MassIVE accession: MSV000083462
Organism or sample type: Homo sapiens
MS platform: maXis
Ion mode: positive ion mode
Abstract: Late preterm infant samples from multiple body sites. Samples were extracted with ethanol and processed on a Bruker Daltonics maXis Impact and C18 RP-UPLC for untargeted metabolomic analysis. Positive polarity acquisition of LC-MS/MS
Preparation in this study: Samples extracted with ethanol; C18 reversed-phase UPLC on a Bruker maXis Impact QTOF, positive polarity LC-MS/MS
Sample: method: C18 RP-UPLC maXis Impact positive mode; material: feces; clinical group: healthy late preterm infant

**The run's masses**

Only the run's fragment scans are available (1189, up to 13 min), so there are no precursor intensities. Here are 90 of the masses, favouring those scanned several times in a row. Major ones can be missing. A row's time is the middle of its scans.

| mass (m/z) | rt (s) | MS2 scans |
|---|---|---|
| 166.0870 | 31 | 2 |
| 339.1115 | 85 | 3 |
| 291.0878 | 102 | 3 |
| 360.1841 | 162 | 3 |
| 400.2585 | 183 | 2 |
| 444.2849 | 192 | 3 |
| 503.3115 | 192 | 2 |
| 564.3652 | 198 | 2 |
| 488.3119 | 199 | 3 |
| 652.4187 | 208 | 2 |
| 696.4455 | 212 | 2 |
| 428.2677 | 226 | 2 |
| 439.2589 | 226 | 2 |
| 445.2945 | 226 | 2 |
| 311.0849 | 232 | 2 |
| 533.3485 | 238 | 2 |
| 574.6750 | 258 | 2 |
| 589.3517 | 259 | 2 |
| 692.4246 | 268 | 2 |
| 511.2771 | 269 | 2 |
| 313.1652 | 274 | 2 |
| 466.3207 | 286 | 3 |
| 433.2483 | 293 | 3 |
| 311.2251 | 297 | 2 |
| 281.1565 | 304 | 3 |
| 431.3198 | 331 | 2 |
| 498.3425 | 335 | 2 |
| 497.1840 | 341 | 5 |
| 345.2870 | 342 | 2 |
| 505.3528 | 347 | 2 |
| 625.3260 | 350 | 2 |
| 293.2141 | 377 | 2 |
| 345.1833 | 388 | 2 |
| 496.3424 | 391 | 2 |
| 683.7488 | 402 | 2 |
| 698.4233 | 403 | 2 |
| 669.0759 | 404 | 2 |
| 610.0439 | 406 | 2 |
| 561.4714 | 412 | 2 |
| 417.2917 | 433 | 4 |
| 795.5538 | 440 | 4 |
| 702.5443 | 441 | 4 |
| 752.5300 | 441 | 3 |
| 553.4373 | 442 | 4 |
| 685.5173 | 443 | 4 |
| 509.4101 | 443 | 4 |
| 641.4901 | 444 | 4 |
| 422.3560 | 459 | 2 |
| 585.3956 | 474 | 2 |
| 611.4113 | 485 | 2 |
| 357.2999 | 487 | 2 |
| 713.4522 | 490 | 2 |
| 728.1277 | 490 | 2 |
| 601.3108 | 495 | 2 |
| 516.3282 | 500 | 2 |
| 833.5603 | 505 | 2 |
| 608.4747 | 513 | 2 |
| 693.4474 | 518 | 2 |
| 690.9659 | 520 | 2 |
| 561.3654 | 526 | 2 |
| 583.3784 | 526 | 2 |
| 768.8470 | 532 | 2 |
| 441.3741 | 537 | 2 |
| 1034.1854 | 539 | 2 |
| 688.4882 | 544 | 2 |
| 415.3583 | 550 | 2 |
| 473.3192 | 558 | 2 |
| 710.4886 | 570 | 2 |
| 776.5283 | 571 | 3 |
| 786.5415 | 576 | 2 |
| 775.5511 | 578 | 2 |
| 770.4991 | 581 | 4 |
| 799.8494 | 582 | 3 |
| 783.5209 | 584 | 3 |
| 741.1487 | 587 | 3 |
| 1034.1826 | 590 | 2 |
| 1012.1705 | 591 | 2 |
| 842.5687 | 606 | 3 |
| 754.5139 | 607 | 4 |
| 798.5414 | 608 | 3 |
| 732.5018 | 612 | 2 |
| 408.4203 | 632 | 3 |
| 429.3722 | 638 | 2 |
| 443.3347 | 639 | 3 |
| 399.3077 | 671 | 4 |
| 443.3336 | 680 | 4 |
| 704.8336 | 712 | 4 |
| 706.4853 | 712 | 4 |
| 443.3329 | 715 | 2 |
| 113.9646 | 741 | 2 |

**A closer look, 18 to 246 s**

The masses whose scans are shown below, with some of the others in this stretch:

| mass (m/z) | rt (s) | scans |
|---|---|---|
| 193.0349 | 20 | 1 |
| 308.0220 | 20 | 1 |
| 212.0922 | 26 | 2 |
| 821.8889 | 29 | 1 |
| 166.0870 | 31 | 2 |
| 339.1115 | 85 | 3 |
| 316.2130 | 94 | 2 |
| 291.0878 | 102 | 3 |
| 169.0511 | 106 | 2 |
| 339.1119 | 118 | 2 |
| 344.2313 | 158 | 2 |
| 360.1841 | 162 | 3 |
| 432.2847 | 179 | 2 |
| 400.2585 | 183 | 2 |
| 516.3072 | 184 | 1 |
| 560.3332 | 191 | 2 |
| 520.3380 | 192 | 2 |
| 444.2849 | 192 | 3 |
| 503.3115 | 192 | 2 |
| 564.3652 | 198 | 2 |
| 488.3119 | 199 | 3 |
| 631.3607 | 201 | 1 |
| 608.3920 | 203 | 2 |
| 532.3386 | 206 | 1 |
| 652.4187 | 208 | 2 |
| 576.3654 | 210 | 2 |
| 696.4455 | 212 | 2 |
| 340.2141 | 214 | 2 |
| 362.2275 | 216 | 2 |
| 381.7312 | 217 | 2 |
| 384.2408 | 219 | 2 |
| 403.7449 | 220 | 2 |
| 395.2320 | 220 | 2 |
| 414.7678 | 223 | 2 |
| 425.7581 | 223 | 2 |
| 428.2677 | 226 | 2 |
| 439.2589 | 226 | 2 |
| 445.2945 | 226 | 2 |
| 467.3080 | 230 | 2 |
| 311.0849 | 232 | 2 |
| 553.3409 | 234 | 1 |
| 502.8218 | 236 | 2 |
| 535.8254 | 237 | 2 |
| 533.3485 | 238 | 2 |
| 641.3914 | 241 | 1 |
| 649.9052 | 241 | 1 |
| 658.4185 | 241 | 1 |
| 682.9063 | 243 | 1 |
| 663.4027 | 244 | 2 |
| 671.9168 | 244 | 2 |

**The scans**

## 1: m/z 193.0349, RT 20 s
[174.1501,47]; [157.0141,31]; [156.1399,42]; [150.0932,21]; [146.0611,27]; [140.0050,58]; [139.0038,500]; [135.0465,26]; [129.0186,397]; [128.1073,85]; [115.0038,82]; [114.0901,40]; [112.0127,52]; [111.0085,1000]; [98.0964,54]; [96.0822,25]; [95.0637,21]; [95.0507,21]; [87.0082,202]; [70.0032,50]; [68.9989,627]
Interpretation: [M+H]+ of Citric acid (C6H8O7); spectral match. O=C(O)CC(O)(CC(=O)O)C(=O)O. Class: Carboxylic acids and derivatives.
Peaks: 68.9989: C3HO2+; 87.0082: C3H3O3+; 111.0085: C5H3O3+; 115.0038: C4H3O4+ (C2H6O3 lost); 129.0186: C5H5O4+ (CH2O2 + H2O lost)

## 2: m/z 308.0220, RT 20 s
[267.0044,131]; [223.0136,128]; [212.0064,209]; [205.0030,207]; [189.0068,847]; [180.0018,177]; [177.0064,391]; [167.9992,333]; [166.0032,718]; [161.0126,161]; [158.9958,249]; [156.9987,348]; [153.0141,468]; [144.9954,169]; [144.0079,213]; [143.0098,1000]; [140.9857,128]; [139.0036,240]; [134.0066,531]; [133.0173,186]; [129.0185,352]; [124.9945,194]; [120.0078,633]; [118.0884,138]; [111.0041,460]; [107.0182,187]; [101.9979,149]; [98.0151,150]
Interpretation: Probably not a sample metabolite as such: calcium adduct ion, CaC9H15NO6Cl+. Estimated probability 0.65.

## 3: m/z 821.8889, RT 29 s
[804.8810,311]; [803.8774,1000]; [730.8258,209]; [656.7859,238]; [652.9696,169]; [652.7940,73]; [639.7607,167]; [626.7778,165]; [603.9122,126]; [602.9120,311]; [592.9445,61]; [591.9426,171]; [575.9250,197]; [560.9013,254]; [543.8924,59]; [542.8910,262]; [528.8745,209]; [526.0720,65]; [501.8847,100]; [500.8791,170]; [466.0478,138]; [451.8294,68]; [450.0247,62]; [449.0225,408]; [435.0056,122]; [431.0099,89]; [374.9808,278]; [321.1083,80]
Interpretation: C19H26I3N3O9, [M+H]+: Iohexol or an isomer (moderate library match). c1(I)c(C(=O)NCC(O)CO)c(I)c(C(=O)NCC(O)CO)c(I)c1N(CC(O)CO)C(C)=O. Belongs to Benzenoids / Benzene and substituted derivatives.

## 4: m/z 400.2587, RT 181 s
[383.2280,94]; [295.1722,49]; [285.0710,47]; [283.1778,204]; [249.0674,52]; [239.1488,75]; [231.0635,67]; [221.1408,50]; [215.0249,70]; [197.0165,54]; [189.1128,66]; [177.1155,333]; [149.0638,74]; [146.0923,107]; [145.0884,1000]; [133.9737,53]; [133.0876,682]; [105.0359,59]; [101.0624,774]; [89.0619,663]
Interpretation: Ion C17H38NO9+, likely [M+NH4]+ of C17H34O9; structure open. Estimated probability 0.97.
Peaks: 89.0619: C4H9O2+; 101.0624: C5H9O2+; 105.0359: C7H5O+; 145.0884: C7H13O3+; 189.1128: C9H17O4+; 221.1408: C10H21O5+; 239.1488: C10H23O6+; 283.1778: C12H27O7+; 383.2280: C17H35O9+ (NH3 lost)
Ranked candidates for C17H34O9 [M+NH4]+: CCOC(=O)CCOCCOCCOCCOCCOCCOCCO (0.24); OCCOCCOCCOCCOCCOCCOCC1COCCO1 (in silico) (0.05); not listed (0.71)

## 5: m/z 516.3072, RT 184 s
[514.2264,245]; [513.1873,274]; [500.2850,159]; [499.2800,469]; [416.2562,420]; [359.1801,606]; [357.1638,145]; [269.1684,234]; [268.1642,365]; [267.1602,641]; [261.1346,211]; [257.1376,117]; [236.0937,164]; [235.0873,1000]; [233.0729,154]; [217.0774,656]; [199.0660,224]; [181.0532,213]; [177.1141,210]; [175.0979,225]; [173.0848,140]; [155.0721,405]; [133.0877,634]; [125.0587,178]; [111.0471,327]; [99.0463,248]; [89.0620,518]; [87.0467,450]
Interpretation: The ion is C22H46NO12+. Estimated probability 0.95.
Peaks: 87.0467: C4H7O2+; 89.0620: C4H9O2+; 99.0463: C5H7O2+; 155.0721: C8H11O3+; 175.0979: C8H15O4+; 236.0937: C12H14NO4+; 261.1346: C12H21O6+; 267.1602: C15H23O4+; 416.2562: C17H38NO10+; 499.2800: C22H43O12+ (NH3 lost)

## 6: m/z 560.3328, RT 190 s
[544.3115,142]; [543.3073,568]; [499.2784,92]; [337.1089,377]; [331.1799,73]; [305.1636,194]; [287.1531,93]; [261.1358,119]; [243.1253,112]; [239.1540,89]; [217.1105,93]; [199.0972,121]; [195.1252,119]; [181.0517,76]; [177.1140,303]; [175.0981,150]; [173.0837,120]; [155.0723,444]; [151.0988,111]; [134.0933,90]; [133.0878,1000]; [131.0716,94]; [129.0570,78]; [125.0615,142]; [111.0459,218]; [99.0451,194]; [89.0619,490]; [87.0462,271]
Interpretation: Ion C24H50NO13+, likely [M+NH4]+ of C24H46O13; structure open. Estimated probability 0.96.
Peaks: 87.0462: C4H7O2+; 89.0619: C4H9O2+; 99.0451: C5H7O2+; 111.0459: C6H7O2+; 125.0615: C7H9O2+; 129.0570: C6H9O3+; 131.0716: C6H11O3+; 151.0988: C6H15O4+; 155.0723: C8H11O3+; 173.0837: C8H13O4+; 175.0981: C8H15O4+; 181.0517: C9H9O4+; 195.1252: C8H19O5+; 199.0972: C10H15O4+; 217.1105: C10H17O5+; 243.1253: C12H19O5+; 261.1358: C12H21O6+; 287.1531: C14H23O6+; 305.1636: C14H25O7+; 499.2784: C22H43O12+ (C2H7NO lost); 543.3073: C24H47O13+ (NH3 lost)

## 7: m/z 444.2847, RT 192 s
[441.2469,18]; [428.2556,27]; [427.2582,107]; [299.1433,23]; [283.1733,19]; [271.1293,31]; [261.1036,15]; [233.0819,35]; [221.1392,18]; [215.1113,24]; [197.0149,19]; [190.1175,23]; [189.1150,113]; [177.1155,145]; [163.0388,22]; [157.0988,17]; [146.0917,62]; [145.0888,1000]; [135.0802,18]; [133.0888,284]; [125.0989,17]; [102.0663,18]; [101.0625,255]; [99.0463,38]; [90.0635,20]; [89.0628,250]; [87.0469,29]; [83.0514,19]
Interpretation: Ion C19H42NO10+, likely [M+NH4]+ of C19H38O10; structure open. Estimated probability 0.98.
Peaks: 101.0625: C5H9O2+; 145.0888: C7H13O3+; 189.1150: C9H17O4+; 427.2582: C19H39O10+ (NH3 lost)
Ranked candidates for C19H38O10 [M+NH4]+: CCOC(=O)CCOCCOCCOCCOCCOCCOCCOCCO (0.23); OCCOCCOCCOCCOCCOCCOCCOCC1COCCO1 (in silico) (0.06); not listed (0.71)

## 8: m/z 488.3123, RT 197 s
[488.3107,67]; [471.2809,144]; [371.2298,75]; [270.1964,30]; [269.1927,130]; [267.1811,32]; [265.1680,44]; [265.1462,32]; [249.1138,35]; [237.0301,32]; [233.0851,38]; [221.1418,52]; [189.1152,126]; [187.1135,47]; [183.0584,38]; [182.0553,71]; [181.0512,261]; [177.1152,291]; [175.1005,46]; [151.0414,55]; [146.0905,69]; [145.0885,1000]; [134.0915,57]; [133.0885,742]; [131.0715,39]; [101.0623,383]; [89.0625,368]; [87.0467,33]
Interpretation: [M+NH4]+ of C21H42O11; best candidate, uncertain: CCOC(=O)CCOCCOCCOCCOCCOCCOCCOCCOCCO. Estimated probability 0.61.
Peaks: 101.0623: C5H9O2+; 145.0885: C7H13O3+; 151.0414: C8H7O3+; 181.0512: C9H9O4+; 187.1135: C13H15O+; 189.1152: C9H17O4+; 221.1418: C10H21O5+; 265.1680: C12H25O6+; 371.2298: C16H35O9+; 471.2809: C21H43O11+ (NH3 lost); 488.3107: C21H46NO11+ precursor
Ranked candidates for C21H42O11 [M+NH4]+: CCOC(=O)CCOCCOCCOCCOCCOCCOCCOCCOCCO (0.61); not listed (0.39)

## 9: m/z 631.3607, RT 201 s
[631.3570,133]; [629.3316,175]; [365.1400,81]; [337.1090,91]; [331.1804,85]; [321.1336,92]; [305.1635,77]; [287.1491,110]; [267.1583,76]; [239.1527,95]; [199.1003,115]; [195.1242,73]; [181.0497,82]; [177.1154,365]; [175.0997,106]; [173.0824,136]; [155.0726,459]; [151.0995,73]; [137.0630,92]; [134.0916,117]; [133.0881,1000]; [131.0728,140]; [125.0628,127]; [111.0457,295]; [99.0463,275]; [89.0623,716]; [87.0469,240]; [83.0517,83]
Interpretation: Ion C28H55O15+, likely [M+H]+ of C28H54O15; structure open. Estimated probability 0.74.
Peaks: 83.0517: C5H7O+; 89.0623: C4H9O2+; 99.0463: C5H7O2+; 111.0457: C6H7O2+; 131.0728: C6H11O3+; 151.0995: C6H15O4+; 155.0726: C8H11O3+; 173.0824: C8H13O4+; 175.0997: C8H15O4+; 181.0497: C9H9O4+; 195.1242: C8H19O5+; 199.1003: C10H15O4+; 239.1527: C10H23O6+; 267.1583: C15H23O4+; 287.1491: C14H23O6+; 305.1635: C14H25O7+; 331.1804: C16H27O7+; 337.1090: C20H17O5+; 631.3570: C28H55O15+ precursor
Ranked candidates for C28H54O15 [M+H]+: OCCOCCOCCOCCOCCOCCOC1COC2C(OCCOCCOCCOCCOCCO)COC12 (in silico) (0.05); O=C(O)CCCCC(=O)OCCOCCOCCOCCOCCOCCOCCOCCOCCOCCOCCO (0.04); O=C(CCCCC(=O)OCCOCCOCCOCCOCCOCCO)OCCOCCOCCOCCOCCO (in silico) (0.03); not listed (0.88)

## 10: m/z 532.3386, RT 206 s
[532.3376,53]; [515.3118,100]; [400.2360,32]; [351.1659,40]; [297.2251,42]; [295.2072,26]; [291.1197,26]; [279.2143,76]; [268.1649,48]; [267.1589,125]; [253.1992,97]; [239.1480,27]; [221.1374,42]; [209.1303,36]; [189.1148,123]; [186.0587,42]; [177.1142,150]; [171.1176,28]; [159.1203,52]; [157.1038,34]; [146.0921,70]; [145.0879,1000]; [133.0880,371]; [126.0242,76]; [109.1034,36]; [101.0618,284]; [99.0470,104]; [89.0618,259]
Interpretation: [M+NH4]+ of C23H46O12; best candidate, uncertain: CCOC(=O)CCOCCOCCOCCOCCOCCOCCOCCOCCOCCO. Estimated probability 0.59.
Peaks: 89.0618: C4H9O2+; 101.0618: C5H9O2+; 145.0879: C7H13O3+; 186.0587: C11H8NO2+; 189.1148: C9H17O4+; 253.1992: C19H25+; 267.1589: C15H23O4+; 279.2143: C21H27+; 515.3118: C23H47O12+ (NH3 lost); 532.3376: C23H50NO12+ precursor
Ranked candidates for C23H46O12 [M+NH4]+: CCOC(=O)CCOCCOCCOCCOCCOCCOCCOCCOCCOCCO (0.59); OCCOCCOCCOCCOCCOCCOCCOCCOCCOCCOCC1CO1 (0.06); not listed (0.35)

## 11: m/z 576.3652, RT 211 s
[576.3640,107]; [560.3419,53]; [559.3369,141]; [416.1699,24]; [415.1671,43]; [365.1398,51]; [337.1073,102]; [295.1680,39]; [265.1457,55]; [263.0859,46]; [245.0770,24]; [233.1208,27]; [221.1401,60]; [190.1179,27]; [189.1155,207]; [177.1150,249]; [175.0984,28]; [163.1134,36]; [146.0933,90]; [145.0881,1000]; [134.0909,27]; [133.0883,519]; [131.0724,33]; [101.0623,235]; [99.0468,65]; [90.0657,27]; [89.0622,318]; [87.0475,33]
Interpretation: Losses from the precursor: NH3 to 559.3369. Fragments with one fitting formula: 101.0623 C5H9O2+, 99.0468 C5H7O2+, 89.0622 C4H9O2+. Candidate ion formulas, none certain: C31H50N3O7+, score 0.38.

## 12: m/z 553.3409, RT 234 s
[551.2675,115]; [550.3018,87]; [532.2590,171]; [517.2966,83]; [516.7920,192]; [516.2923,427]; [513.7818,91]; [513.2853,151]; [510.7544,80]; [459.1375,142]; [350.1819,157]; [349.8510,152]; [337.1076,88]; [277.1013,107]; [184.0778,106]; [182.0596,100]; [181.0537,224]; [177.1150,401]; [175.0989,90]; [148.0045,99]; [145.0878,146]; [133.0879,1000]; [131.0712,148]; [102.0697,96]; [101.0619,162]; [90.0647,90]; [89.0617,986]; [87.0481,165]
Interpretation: Ion formula probably C28H50NaO9+. The call may need more than this one scan. Estimated probability 0.60.
Peaks: 89.0617: C4H9O2+; 101.0619: C5H9O2+; 131.0712: C6H11O3+; 145.0878: C7H13O3+; 175.0989: C8H15O4+

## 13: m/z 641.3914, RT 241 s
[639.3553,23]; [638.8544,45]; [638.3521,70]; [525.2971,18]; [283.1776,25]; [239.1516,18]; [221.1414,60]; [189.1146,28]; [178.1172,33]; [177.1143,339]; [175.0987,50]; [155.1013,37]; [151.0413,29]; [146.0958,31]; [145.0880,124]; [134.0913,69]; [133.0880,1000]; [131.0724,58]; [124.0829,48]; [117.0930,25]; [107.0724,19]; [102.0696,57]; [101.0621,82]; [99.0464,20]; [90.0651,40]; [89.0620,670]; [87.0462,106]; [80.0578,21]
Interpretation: Fragments with one fitting formula: 89.0620 C4H9O2+, 87.0462 C4H7O2+.

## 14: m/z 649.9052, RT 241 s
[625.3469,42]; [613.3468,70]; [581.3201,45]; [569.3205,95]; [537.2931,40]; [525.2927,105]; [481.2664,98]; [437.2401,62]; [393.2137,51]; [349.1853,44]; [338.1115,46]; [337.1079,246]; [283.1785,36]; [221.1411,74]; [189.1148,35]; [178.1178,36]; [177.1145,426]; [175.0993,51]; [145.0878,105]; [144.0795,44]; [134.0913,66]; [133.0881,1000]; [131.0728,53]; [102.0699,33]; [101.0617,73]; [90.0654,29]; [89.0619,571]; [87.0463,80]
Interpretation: Fragments with one fitting formula: 89.0619 C4H9O2+, 87.0463 C4H7O2+.

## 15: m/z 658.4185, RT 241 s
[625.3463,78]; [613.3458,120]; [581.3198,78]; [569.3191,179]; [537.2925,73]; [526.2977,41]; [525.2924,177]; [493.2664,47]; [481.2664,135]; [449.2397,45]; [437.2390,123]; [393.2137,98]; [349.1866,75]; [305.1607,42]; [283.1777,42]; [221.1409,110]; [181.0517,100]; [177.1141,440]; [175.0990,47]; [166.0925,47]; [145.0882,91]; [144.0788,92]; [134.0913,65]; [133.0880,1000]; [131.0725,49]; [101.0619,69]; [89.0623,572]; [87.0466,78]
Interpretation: Fragments with one fitting formula: 89.0623 C4H9O2+, 87.0466 C4H7O2+. Candidate ion formulas, none certain: C34H60NO11+, score 0.24.

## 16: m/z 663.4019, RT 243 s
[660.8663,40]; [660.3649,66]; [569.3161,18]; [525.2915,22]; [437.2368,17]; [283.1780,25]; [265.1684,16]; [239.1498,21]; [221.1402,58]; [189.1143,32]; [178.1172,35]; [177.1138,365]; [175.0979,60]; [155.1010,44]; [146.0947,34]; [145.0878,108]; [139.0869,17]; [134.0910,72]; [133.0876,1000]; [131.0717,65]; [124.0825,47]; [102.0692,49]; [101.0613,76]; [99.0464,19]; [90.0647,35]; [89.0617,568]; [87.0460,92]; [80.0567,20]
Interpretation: Fragments with one fitting formula: 89.0617 C4H9O2+, 87.0460 C4H7O2+.

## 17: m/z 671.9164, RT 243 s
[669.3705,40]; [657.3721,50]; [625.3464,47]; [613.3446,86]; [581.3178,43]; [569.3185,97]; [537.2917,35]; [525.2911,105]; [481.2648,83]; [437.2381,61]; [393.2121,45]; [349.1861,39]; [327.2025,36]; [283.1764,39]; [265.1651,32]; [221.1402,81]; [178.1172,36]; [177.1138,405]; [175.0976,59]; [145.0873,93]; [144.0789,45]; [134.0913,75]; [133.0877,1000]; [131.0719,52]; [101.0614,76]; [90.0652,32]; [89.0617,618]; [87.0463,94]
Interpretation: Fragments with one fitting formula: 89.0617 C4H9O2+, 87.0463 C4H7O2+.

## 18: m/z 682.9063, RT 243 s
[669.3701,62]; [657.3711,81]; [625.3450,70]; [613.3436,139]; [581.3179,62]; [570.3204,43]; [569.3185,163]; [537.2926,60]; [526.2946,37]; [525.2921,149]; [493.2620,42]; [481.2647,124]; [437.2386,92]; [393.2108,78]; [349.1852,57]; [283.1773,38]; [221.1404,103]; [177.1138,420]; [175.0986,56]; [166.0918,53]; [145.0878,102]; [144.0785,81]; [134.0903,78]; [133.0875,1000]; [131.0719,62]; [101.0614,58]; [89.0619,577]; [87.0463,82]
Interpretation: Fragments with one fitting formula: 89.0619 C4H9O2+, 87.0463 C4H7O2+.

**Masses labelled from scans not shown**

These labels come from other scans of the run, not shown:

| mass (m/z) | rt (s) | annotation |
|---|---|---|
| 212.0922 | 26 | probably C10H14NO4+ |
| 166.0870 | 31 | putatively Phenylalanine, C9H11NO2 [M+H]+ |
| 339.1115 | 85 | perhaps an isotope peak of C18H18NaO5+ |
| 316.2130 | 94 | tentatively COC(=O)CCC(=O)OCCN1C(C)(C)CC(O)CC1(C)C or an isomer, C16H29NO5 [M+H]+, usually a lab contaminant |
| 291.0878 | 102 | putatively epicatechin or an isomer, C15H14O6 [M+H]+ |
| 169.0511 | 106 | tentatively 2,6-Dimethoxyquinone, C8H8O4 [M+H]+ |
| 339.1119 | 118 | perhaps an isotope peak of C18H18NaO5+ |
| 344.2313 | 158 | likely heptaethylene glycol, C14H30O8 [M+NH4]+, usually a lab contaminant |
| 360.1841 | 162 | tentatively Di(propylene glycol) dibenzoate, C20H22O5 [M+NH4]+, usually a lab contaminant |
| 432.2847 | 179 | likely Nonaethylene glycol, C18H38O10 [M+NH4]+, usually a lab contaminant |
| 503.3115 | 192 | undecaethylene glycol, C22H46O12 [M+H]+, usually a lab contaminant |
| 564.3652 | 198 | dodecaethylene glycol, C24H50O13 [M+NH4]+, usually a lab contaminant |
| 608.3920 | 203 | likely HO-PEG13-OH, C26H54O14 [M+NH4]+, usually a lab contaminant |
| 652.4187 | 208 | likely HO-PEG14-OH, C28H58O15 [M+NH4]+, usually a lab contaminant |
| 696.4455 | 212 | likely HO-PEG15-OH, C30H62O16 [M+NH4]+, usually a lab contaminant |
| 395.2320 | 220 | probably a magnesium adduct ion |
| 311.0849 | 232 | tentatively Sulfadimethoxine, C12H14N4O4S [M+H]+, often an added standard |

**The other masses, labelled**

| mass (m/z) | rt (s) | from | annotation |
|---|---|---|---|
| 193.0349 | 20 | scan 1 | putatively Citric acid, C6H8O7 [M+H]+ |
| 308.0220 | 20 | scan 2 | probably a calcium adduct ion |
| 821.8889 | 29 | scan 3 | tentatively Iohexol or an isomer, C19H26I3N3O9 [M+H]+ |
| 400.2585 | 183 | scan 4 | probably C17H34O9 [M+NH4]+, in a PEG-type series, so probably a contaminant |
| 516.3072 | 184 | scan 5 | C22H46NO12+, in a PEG-type series, so probably a contaminant |
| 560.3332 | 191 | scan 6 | probably C24H46O13 [M+NH4]+, in a PEG-type series, so probably a contaminant |
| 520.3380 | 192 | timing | probably [M+NH4]+ of the molecule that gives 503.3115 (undecaethylene glycol), usually a lab contaminant |
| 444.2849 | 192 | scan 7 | probably C19H38O10 [M+NH4]+, in a PEG-type series, so probably a contaminant |
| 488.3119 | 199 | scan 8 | tentatively CCOC(=O)CCOCCOCCOCCOCCOCCOCCOCCOCCO, C21H42O11 [M+NH4]+, usually a lab contaminant |
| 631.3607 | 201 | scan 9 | probably C28H54O15 [M+H]+ |
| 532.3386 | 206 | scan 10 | tentatively CCOC(=O)CCOCCOCCOCCOCCOCCOCCOCCOCCOCCO, C23H46O12 [M+NH4]+, usually a lab contaminant |
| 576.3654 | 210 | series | likely a PEG-type polymer or detergent, one of a series 44.026 Da apart in neutral mass |
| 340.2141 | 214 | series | likely a PEG-type polymer or detergent, one of a series 44.026 Da apart in neutral mass |
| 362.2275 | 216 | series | likely a PEG-type polymer or detergent, one of a series 44.026 Da apart in neutral mass |
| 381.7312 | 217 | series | likely a PEG-type polymer or detergent, one of a series 44.026 Da apart in neutral mass |
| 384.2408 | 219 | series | likely a PEG-type polymer or detergent, one of a series 44.026 Da apart in neutral mass |
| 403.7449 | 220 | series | likely a PEG-type polymer or detergent, one of a series 44.026 Da apart in neutral mass |
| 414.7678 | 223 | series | likely a PEG-type polymer or detergent, one of a series 44.026 Da apart in neutral mass |
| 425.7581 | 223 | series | likely a PEG-type polymer or detergent, one of a series 44.026 Da apart in neutral mass |
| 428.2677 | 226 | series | likely a PEG-type polymer or detergent, one of a series 44.026 Da apart in neutral mass |
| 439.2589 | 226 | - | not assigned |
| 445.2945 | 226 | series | likely a PEG-type polymer or detergent, one of a series 44.026 Da apart in neutral mass |
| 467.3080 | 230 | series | likely a PEG-type polymer or detergent, one of a series 44.026 Da apart in neutral mass |
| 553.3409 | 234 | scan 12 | tentatively C28H50NaO9+, in a PEG-type series, so probably a contaminant |
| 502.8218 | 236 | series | likely a PEG-type polymer or detergent, one of a series 44.026 Da apart in neutral mass |
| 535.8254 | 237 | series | likely a PEG-type polymer or detergent, one of a series 44.026 Da apart in neutral mass |
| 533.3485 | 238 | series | likely a PEG-type polymer or detergent, one of a series 44.026 Da apart in neutral mass |
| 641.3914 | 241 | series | likely a PEG-type polymer or detergent, one of a series 44.026 Da apart in neutral mass |
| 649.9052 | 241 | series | likely a PEG-type polymer or detergent, one of a series 44.026 Da apart in neutral mass |
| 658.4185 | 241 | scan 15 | not assigned |
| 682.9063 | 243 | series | likely a PEG-type polymer or detergent, one of a series 44.026 Da apart in neutral mass |
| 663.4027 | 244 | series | likely a PEG-type polymer or detergent, one of a series 44.026 Da apart in neutral mass |
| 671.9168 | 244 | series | likely a PEG-type polymer or detergent, one of a series 44.026 Da apart in neutral mass |

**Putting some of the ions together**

- At 192 s, 2 masses probably come from one molecule, undecaethylene glycol (C22H46O12), usually a lab contaminant: 503.3115 [M+H]+ and 520.3380 [M+NH4]+.